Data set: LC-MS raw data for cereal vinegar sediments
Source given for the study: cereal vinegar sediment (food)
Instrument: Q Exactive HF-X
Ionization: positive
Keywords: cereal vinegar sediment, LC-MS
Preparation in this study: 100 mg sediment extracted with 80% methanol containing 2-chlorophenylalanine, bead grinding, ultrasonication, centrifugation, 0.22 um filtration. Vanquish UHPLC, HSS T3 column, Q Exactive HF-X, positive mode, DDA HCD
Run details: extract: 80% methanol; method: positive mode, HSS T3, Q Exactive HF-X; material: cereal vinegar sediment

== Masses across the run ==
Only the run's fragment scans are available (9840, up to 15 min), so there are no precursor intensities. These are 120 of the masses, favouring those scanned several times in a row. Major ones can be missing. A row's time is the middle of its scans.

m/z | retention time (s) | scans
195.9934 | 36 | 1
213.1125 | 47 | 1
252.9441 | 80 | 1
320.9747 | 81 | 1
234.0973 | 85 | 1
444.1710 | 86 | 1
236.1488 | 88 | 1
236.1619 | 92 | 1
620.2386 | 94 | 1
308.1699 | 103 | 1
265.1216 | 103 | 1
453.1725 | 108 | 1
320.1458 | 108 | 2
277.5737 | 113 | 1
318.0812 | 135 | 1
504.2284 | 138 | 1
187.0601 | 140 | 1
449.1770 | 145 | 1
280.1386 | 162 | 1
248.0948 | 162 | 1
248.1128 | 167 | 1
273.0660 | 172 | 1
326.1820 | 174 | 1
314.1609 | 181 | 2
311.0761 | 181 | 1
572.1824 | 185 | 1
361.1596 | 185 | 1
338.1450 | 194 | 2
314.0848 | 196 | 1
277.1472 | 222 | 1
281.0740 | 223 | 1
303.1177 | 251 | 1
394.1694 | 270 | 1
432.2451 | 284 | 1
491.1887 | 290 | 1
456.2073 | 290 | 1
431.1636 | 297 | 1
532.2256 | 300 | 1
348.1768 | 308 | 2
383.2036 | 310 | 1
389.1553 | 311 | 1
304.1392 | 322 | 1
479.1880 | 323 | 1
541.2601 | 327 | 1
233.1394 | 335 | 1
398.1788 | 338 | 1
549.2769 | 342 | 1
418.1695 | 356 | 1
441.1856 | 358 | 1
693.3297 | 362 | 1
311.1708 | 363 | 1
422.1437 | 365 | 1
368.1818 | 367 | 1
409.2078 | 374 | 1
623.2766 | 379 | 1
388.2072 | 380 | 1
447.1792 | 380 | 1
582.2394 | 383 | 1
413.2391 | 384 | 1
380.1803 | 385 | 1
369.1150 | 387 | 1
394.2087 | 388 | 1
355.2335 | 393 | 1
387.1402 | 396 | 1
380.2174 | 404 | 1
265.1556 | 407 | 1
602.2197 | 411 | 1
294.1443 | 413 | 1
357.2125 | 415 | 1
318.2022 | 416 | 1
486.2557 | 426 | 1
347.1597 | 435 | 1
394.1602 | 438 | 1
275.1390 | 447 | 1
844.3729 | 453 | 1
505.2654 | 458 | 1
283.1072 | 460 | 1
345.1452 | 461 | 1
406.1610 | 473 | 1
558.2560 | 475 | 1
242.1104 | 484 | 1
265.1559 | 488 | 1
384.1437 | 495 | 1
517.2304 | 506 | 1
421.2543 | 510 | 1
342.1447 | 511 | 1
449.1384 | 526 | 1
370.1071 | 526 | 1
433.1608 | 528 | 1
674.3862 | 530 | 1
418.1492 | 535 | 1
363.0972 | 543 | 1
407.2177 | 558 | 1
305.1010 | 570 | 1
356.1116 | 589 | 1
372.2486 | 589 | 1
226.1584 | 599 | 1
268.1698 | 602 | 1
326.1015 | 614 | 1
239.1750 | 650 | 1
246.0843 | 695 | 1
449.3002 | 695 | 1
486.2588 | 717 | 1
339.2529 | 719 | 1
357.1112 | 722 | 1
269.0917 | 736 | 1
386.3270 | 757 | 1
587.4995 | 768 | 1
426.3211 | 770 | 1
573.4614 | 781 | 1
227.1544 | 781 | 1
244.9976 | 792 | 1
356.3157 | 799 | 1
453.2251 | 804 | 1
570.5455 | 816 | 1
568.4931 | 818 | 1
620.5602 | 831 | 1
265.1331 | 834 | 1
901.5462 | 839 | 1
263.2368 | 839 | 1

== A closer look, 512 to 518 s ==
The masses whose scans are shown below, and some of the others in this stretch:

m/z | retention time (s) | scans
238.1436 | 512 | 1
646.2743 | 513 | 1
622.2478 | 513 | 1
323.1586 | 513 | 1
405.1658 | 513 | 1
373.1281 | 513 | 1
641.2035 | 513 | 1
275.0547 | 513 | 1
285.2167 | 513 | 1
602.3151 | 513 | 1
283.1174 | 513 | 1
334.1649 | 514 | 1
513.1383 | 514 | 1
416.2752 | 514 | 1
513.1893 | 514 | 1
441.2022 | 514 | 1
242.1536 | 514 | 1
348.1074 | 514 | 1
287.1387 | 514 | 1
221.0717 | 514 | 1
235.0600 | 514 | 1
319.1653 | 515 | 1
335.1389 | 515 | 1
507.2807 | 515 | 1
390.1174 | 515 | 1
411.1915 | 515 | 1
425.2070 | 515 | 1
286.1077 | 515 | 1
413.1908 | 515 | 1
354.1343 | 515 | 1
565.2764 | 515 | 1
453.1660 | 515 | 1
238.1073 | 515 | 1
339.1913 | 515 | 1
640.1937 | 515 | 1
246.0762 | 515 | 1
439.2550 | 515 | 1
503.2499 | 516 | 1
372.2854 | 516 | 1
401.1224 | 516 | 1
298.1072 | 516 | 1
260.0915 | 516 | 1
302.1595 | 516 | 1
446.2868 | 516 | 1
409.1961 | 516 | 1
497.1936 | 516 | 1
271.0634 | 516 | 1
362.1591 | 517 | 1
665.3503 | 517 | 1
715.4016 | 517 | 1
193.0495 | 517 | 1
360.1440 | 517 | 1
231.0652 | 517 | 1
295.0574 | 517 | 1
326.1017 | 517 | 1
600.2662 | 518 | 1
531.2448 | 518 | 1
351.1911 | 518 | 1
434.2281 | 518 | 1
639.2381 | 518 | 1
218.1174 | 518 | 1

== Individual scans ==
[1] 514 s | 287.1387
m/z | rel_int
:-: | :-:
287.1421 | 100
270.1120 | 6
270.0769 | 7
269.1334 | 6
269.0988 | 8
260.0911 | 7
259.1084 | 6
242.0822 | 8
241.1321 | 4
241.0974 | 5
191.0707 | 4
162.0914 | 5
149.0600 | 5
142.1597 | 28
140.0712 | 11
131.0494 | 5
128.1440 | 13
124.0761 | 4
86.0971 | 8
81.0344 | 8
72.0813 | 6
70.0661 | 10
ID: C16H19N2O3+; most likely C16H18N2O3 as [M+H]+. No structure assigned. (p = 0.79).
Peak formulas, by exact mass:
  m/z 70.0661 C4H8N+
  m/z 72.0813 C4H10N+
  m/z 81.0344 C5H5O+
  m/z 86.0971 C5H12N+
  m/z 124.0761 C7H10NO+
  m/z 131.0494 C9H7O+
  m/z 140.0712 C7H10NO2+
  m/z 149.0600 C9H9O2+
  m/z 162.0914 C10H12NO+
  m/z 191.0707 C11H11O3+ (loss of C5H8N2)
  m/z 241.0974 C14H13N2O2+ (loss of C2H6O)
  m/z 242.0822 C14H12NO3+ (loss of C2H7N)
  m/z 259.1084 C14H15N2O3+ (loss of C2H4)
  m/z 287.1421 C16H19N2O3+ (precursor)

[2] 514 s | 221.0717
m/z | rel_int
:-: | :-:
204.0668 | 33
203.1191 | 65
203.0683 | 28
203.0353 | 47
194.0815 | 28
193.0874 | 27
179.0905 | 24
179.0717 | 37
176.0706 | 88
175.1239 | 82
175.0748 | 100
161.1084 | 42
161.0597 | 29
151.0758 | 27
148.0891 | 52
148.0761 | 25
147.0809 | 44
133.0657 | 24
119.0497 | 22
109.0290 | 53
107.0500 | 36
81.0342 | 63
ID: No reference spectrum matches. No formula scored well. By mass alone: 107.0500 C7H7O+, 81.0342 C5H5O+.

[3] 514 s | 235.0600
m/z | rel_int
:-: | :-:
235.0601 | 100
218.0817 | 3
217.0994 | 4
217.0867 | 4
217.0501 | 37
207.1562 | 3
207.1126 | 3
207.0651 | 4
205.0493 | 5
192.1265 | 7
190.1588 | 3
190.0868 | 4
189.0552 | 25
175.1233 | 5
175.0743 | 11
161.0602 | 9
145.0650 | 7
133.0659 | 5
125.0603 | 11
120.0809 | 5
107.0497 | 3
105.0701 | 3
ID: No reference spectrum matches. Candidate ion formulas, none certain: C12H11O5+ 0.97. Top candidate: [M+H]+ of C12H10O5. If C12H11O5+: fragments: 217.0501 C12H9O4+, 189.0552 C11H9O3+, 161.0602 C10H9O2+, 145.0650 C10H9O+, 133.0659 C9H9O+, 107.0497 C7H7O+, 105.0701 C8H9+. Losses from the precursor: H2O to 217.0501, CH2O to 205.0493, CH2O2 to 189.0552, C2H2O3 to 161.0602.

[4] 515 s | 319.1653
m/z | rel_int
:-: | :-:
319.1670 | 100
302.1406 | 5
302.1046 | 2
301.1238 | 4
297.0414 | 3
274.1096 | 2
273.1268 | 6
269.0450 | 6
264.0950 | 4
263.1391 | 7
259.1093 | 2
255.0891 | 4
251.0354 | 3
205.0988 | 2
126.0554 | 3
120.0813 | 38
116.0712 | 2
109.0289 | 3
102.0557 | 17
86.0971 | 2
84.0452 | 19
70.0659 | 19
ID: C17H23N2O4+; most likely C17H22N2O4 as [M+H]+. No structure assigned. (p = 0.84).
Peak formulas, by exact mass:
  m/z 70.0659 C4H8N+
  m/z 84.0452 C4H6NO+
  m/z 86.0971 C5H12N+
  m/z 102.0557 C4H8NO2+
  m/z 109.0289 C6H5O2+
  m/z 116.0712 C5H10NO2+
  m/z 120.0813 C8H10N+
  m/z 126.0554 C6H8NO2+
  m/z 205.0988 C11H13N2O2+
  m/z 259.1093 C14H15N2O3+ (loss of C3H8O)
  m/z 274.1096 C15H16NO4+ (loss of C2H7N)
  m/z 302.1406 C17H20NO4+ (loss of NH3)
  m/z 319.1670 C17H23N2O4+ (precursor)

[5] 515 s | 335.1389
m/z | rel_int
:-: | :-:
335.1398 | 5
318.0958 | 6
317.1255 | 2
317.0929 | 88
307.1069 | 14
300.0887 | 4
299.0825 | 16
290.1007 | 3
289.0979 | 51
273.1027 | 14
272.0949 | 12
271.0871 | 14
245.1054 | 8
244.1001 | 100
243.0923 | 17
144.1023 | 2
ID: Best ion formula, uncertain: C20H19N2O3+. (p = 0.68).
Peak formulas, by exact mass:
  m/z 243.0923 C17H11N2+ (loss of C3H8O3)
  m/z 244.1001 C17H12N2+•
  m/z 271.0871 C18H11N2O+
  m/z 272.0949 C18H12N2O+•
  m/z 273.1027 C18H13N2O+ (loss of C2H6O2)
  m/z 289.0979 C18H13N2O2+ (loss of C2H6O)
  m/z 335.1398 C20H19N2O3+ (precursor)

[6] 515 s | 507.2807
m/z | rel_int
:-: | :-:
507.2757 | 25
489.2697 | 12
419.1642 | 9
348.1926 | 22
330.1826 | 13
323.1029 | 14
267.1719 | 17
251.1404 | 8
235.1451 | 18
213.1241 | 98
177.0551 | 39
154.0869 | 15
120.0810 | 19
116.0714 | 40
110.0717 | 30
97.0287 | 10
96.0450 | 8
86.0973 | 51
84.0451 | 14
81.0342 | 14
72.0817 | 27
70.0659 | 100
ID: Best ion formula, uncertain: C25H39N4O7+. This spectrum alone may not be enough to confirm it. (p = 0.68).
Peak formulas, by exact mass:
  m/z 70.0659 C4H8N+
  m/z 72.0817 C4H10N+
  m/z 81.0342 C5H5O+
  m/z 84.0451 C4H6NO+
  m/z 86.0973 C5H12N+
  m/z 96.0450 C5H6NO+
  m/z 97.0287 C5H5O2+
  m/z 110.0717 C5H8N3+
  m/z 116.0714 C5H10NO2+
  m/z 120.0810 C8H10N+
  m/z 154.0869 C8H12NO2+
  m/z 177.0551 C10H9O3+
  m/z 213.1241 C10H17N2O3+
  m/z 235.1451 C13H19N2O2+
  m/z 251.1404 C13H19N2O3+
  m/z 267.1719 C14H23N2O3+
  m/z 330.1826 C18H24N3O3+
  m/z 348.1926 C18H26N3O4+

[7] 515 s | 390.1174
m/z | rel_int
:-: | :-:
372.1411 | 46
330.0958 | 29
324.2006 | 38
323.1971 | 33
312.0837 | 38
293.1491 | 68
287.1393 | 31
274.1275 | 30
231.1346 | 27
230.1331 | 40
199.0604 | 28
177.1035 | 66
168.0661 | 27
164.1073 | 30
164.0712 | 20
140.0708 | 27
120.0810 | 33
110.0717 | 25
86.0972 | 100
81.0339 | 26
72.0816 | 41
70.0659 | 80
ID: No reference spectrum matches. No formula scored well. By mass alone: 168.0661 C8H10NO3+, 164.1073 C10H14NO+, 140.0708 C7H10NO2+, 120.0810 C8H10N+, 110.0717 C5H8N3+, 86.0972 C5H12N+, 81.0339 C5H5O+, 72.0816 C4H10N+, 70.0659 C4H8N+. Often a marker: 120.0810 (phenylalanine immonium), 110.0717 (histidine immonium), 86.0972 (leucine or isoleucine immonium); isomers are possible.

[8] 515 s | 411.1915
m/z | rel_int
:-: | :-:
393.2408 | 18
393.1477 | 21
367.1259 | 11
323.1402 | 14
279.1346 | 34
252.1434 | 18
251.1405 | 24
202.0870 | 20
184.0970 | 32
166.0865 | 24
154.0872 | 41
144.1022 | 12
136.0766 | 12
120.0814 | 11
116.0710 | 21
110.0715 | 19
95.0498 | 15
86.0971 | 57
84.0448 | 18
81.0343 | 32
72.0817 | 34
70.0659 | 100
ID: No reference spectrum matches. Candidate ion formulas, none certain: C23H27N2O5+ 0.42. By mass alone: 154.0872 C8H12NO2+, 144.1022 C7H14NO2+, 136.0766 C8H10NO+, 120.0814 C8H10N+, 116.0710 C5H10NO2+, 110.0715 C5H8N3+, 95.0498 C6H7O+, 86.0971 C5H12N+, 84.0448 C4H6NO+, 81.0343 C5H5O+, 70.0659 C4H8N+. Often a marker: 110.0715 (histidine immonium), 86.0971 (leucine or isoleucine immonium), 84.0448 (glutamate or glutamine fragment); isomers are possible.

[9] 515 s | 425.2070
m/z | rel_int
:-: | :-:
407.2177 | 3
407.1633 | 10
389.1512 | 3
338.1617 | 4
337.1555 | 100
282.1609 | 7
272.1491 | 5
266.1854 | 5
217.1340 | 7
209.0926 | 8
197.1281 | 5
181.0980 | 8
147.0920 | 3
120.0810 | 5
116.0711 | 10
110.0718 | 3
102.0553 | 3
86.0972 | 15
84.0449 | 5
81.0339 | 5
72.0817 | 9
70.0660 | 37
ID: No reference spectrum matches. No formula scored well. By mass alone: 120.0810 C8H10N+, 116.0711 C5H10NO2+, 86.0972 C5H12N+, 84.0449 C4H6NO+, 81.0339 C5H5O+.

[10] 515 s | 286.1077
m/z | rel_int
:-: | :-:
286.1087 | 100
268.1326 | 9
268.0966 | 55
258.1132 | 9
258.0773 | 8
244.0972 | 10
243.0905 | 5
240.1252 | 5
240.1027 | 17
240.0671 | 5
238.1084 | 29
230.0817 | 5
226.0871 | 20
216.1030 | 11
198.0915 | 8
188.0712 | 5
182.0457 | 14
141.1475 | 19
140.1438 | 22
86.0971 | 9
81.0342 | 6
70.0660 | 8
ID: C16H16NO4+; most likely C16H15NO4 as [M+H]+. No structure assigned.

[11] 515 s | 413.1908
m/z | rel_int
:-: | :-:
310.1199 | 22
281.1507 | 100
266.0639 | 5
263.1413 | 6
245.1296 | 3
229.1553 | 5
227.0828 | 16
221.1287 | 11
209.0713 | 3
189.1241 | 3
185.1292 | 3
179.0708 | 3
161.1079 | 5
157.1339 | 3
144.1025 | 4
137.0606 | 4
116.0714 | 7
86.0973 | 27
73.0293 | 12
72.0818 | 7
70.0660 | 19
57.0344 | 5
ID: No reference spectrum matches. No formula scored well. Losses from the precursor: C5H8O4 to 281.1507. By mass alone: 116.0714 C5H10NO2+, 86.0973 C5H12N+, 73.0293 C3H5O2+, 70.0660 C4H8N+. Often a marker: 86.0973 (leucine or isoleucine immonium), 70.0660 (proline immonium); isomers are possible.

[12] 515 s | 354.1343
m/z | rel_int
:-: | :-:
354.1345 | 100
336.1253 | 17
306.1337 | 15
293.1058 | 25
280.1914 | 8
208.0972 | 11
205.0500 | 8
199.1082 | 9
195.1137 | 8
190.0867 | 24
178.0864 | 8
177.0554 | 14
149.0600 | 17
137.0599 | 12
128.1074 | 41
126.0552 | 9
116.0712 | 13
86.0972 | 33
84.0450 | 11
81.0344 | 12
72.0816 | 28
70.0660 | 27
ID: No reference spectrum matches. Candidate ion formulas, none certain: C20H20NO5+ 0.75. If C20H20NO5+: assigned ions: 336.1253 C20H18NO4+, 208.0972 C11H14NO3+, 205.0500 C11H9O4+, 190.0867 C11H12NO2+, 178.0864 C10H12NO2+, 177.0554 C10H9O3+, 149.0600 C9H9O2+, 137.0599 C8H9O2+, 126.0552 C6H8NO2+, 116.0712 C5H10NO2+, 86.0972 C5H12N+, 84.0450 C4H6NO+, 81.0344 C5H5O+, 72.0816 C4H10N+, 70.0660 C4H8N+. Losses from the precursor: H2O to 336.1253.

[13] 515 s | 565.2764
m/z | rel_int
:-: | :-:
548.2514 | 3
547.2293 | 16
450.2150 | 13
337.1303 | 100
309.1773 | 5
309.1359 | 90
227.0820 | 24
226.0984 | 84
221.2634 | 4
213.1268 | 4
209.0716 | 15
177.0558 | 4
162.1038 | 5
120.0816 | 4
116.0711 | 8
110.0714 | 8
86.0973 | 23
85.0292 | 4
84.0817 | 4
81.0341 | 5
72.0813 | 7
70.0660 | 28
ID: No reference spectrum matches. Candidate ion formulas, none certain: C29H37N6O6+ 0.24. By mass alone: 116.0711 C5H10NO2+, 110.0714 C5H8N3+, 86.0973 C5H12N+, 81.0341 C5H5O+, 72.0813 C4H10N+. Often a marker: 86.0973 (leucine or isoleucine immonium); isomers are possible.

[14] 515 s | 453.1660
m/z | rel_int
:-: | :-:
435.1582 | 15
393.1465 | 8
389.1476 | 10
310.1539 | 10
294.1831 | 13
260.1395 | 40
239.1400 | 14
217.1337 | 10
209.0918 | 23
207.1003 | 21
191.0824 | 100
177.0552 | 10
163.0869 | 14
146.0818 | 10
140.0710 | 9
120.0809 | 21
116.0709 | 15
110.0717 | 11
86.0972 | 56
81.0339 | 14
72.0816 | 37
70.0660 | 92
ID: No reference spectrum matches. No formula scored well. Losses from the precursor: H2O to 435.1582. By mass alone: 163.0869 C9H11N2O+, 146.0818 C6H12NO3+, 140.0710 C7H10NO2+, 120.0809 C8H10N+, 116.0709 C5H10NO2+, 110.0717 C5H8N3+, 86.0972 C5H12N+, 81.0339 C5H5O+, 72.0816 C4H10N+, 70.0660 C4H8N+. Often a marker: 120.0809 (phenylalanine immonium), 86.0972 (leucine or isoleucine immonium), 70.0660 (proline immonium); isomers are possible.

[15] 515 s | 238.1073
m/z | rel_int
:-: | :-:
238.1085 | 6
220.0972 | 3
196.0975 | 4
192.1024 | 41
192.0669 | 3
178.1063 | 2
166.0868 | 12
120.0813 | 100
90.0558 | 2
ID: Ion formula C12H16NO4+; adduct and structure open. (p = 1.00). Class: Carboxylic acids and derivatives.
Peak formulas, by exact mass:
  m/z 120.0813 C8H10N+
  m/z 166.0868 C9H12NO2+ (loss of C3H4O2)
  m/z 192.1024 C11H14NO2+ (loss of CH2O2)
  m/z 238.1085 C12H16NO4+ (precursor)

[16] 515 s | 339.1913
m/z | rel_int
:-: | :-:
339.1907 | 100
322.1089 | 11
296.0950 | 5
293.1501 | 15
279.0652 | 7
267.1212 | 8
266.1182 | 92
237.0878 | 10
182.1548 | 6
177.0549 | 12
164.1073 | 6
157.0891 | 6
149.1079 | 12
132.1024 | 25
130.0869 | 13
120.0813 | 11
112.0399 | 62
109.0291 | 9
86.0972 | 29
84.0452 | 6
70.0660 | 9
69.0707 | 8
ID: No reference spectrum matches. Candidate ion formulas, none certain: C17H27N2O5+ 0.81. Top candidate: [M+H]+ of C17H26N2O5. If C17H27N2O5+: assigned product ions: 293.1501 C15H21N2O4+, 237.0878 C11H13N2O4+, 182.1548 C11H20NO+, 177.0549 C10H9O3+, 164.1073 C10H14NO+, 149.1079 C9H13N2+, 132.1024 C6H14NO2+, 130.0869 C6H12NO2+, 120.0813 C8H10N+, 112.0399 C5H6NO2+, 109.0291 C6H5O2+, 86.0972 C5H12N+, 84.0452 C4H6NO+, 70.0660 C4H8N+, 69.0707 C5H9+. Losses from the precursor: C2H6O to 293.1501.

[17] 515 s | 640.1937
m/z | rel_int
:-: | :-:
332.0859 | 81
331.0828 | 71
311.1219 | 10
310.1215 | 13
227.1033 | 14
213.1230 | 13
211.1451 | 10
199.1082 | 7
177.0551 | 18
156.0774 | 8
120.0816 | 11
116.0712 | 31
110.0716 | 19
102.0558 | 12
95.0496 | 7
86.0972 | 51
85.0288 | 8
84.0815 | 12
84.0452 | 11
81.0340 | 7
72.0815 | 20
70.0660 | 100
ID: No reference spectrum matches. No formula scored well. By mass alone: 156.0774 C6H10N3O2+, 120.0816 C8H10N+, 116.0712 C5H10NO2+, 110.0716 C5H8N3+, 102.0558 C4H8NO2+, 95.0496 C6H7O+, 86.0972 C5H12N+, 85.0288 C4H5O2+, 84.0815 C5H10N+, 84.0452 C4H6NO+, 81.0340 C5H5O+, 72.0815 C4H10N+. Often a marker: 110.0716 (histidine immonium), 86.0972 (leucine or isoleucine immonium); isomers are possible.

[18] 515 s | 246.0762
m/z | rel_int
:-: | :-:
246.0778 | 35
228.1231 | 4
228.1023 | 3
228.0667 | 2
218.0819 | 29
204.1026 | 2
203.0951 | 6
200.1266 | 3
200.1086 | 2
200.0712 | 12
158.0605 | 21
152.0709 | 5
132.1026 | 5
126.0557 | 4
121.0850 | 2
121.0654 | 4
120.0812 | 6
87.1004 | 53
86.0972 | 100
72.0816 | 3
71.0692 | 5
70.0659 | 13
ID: Best ion formula, uncertain: C13H12NO4+.

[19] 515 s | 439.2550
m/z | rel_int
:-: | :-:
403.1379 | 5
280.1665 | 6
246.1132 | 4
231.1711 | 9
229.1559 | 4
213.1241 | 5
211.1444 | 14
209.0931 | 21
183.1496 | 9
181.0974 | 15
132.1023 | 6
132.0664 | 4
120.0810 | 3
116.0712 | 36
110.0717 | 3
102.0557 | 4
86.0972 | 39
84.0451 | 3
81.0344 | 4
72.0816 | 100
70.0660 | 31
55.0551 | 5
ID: C21H35N4O6+; most likely C21H34N4O6 as [M+H]+. No structure assigned. This scan alone may not settle the call. (p = 0.78).
Peak formulas, by exact mass:
  m/z 55.0551 C4H7+
  m/z 70.0660 C4H8N+
  m/z 72.0816 C4H10N+
  m/z 81.0344 C5H5O+
  m/z 86.0972 C5H12N+
  m/z 116.0712 C5H10NO2+
  m/z 132.1023 C6H14NO2+
  m/z 181.0974 C9H13N2O2+
  m/z 183.1496 C10H19N2O+
  m/z 209.0931 C10H13N2O3+
  m/z 211.1444 C11H19N2O2+
  m/z 213.1241 C10H17N2O3+
  m/z 229.1559 C11H21N2O3+
  m/z 231.1711 C11H23N2O3+
  m/z 280.1665 C14H22N3O3+

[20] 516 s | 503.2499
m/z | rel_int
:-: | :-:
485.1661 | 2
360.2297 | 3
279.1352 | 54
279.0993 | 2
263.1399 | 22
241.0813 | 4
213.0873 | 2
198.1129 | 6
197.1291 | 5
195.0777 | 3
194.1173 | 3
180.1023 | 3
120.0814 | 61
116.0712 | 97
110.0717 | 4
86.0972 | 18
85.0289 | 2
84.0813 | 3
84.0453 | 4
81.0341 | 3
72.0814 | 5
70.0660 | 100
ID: C25H35N4O7+; most likely C25H34N4O7 as [M+H]+. No structure assigned. (p = 0.95).
Peak formulas, by exact mass:
  m/z 70.0660 C4H8N+
  m/z 72.0814 C4H10N+
  m/z 86.0972 C5H12N+
  m/z 116.0712 C5H10NO2+
  m/z 120.0814 C8H10N+
  m/z 197.1291 C10H17N2O2+
  m/z 198.1129 C10H16NO3+
  m/z 263.1399 C14H19N2O3+
  m/z 279.1352 C14H19N2O4+

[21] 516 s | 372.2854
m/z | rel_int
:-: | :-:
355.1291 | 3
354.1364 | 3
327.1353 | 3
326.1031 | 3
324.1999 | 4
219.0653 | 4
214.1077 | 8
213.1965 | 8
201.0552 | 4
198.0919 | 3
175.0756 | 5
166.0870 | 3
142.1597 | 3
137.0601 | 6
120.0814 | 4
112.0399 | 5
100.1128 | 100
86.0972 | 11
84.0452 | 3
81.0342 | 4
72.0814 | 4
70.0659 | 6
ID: C19H38N3O4+; most likely C19H37N3O4 as [M+H]+. No structure assigned. (p = 0.99).
Peak formulas, by exact mass:
  m/z 70.0659 C4H8N+
  m/z 72.0814 C4H10N+
  m/z 86.0972 C5H12N+
  m/z 100.1128 C6H14N+
  m/z 112.0399 C5H6NO2+
  m/z 120.0814 C8H10N+
  m/z 137.0601 C8H9O2+
  m/z 175.0756 C11H11O2+
  m/z 213.1965 C12H25N2O+
  m/z 214.1077 C10H16NO4+

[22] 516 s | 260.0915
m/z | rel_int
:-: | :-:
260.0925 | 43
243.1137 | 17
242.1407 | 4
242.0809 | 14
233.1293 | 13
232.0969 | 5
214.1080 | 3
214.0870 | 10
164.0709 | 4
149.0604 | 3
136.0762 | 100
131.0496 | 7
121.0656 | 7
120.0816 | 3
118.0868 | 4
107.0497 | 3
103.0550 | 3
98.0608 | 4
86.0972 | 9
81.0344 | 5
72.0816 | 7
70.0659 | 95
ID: Ion formula C14H14NO4+; adduct and structure open. (p = 1.00).
Peak formulas, by exact mass:
  m/z 70.0659 C4H8N+
  m/z 81.0344 C5H5O+
  m/z 98.0608 C5H8NO+
  m/z 121.0656 C8H9O+
  m/z 131.0496 C9H7O+
  m/z 136.0762 C8H10NO+
  m/z 164.0709 C9H10NO2+ (loss of C5H4O2)
  m/z 214.0870 C13H12NO2+ (loss of CH2O2)
  m/z 260.0925 C14H14NO4+ (precursor)

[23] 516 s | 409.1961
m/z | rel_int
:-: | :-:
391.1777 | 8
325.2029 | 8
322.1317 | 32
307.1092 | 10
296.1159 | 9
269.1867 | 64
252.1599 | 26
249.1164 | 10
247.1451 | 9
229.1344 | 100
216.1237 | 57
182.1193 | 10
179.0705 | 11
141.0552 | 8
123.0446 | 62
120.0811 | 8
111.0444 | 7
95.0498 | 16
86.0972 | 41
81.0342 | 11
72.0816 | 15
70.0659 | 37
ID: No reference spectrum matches. Candidate ion formulas, none certain: C20H29N2O7+ 0.28. Losses from the precursor: C6H12O6 to 229.1344. By mass alone: 141.0552 C7H9O3+, 123.0446 C7H7O2+, 120.0811 C8H10N+, 111.0444 C6H7O2+, 95.0498 C6H7O+, 86.0972 C5H12N+, 81.0342 C5H5O+, 72.0816 C4H10N+, 70.0659 C4H8N+. Often a marker: 86.0972 (leucine or isoleucine immonium), 70.0659 (proline immonium); isomers are possible.

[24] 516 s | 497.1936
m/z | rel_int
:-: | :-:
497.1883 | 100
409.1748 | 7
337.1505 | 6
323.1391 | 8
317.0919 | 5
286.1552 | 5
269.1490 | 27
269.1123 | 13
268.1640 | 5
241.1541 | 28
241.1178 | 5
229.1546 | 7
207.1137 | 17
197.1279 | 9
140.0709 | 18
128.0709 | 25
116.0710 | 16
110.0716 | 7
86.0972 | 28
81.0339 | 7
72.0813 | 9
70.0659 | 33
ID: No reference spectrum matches. No formula scored well. By mass alone: 140.0709 C7H10NO2+, 128.0709 C6H10NO2+, 116.0710 C5H10NO2+, 110.0716 C5H8N3+, 86.0972 C5H12N+, 81.0339 C5H5O+, 72.0813 C4H10N+, 70.0659 C4H8N+. Often a marker: 110.0716 (histidine immonium), 86.0972 (leucine or isoleucine immonium), 70.0659 (proline immonium); isomers are possible.

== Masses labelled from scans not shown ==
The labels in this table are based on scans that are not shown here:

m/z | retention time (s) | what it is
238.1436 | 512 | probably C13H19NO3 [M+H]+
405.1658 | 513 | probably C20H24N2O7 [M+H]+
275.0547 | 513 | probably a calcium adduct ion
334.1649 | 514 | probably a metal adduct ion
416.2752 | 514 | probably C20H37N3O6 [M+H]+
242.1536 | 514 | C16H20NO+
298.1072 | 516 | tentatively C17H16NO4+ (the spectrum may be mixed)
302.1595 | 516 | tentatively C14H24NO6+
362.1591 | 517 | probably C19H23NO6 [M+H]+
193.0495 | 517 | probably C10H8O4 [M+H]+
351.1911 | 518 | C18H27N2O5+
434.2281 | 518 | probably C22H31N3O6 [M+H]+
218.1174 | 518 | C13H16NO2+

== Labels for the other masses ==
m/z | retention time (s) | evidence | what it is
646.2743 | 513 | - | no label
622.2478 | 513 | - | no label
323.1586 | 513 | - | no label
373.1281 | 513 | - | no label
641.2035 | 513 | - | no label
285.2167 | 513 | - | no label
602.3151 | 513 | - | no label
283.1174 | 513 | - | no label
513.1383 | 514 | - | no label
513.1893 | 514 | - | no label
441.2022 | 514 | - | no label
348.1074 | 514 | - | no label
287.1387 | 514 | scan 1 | probably C16H18N2O3 [M+H]+
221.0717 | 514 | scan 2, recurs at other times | no label (perhaps background, or a peak's tail)
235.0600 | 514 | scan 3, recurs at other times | no label (perhaps background, or a peak's tail)
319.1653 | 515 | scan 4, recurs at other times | probably C17H22N2O4 [M+H]+ (perhaps background, or a peak's tail)
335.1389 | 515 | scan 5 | tentatively C20H19N2O3+
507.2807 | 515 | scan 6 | tentatively C25H39N4O7+
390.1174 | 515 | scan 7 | no label
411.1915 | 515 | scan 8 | no label
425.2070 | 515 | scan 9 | no label
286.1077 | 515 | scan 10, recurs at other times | probably C16H15NO4 [M+H]+ (perhaps background, or a peak's tail)
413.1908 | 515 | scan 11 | no label
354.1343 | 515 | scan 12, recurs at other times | no label (perhaps background, or a peak's tail)
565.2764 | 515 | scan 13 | no label
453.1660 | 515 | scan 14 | no label
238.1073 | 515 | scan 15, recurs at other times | C12H16NO4+ (perhaps background, or a peak's tail)
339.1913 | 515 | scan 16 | no label
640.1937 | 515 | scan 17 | no label
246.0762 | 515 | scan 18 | tentatively C13H12NO4+
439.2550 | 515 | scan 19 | probably C21H34N4O6 [M+H]+
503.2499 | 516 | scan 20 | probably C25H34N4O7 [M+H]+
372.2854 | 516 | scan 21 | probably C19H37N3O4 [M+H]+
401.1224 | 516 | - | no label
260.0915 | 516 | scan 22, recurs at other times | C14H14NO4+ (perhaps background, or a peak's tail)
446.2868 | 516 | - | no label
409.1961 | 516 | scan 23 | no label
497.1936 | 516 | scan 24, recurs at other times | no label (perhaps background, or a peak's tail)
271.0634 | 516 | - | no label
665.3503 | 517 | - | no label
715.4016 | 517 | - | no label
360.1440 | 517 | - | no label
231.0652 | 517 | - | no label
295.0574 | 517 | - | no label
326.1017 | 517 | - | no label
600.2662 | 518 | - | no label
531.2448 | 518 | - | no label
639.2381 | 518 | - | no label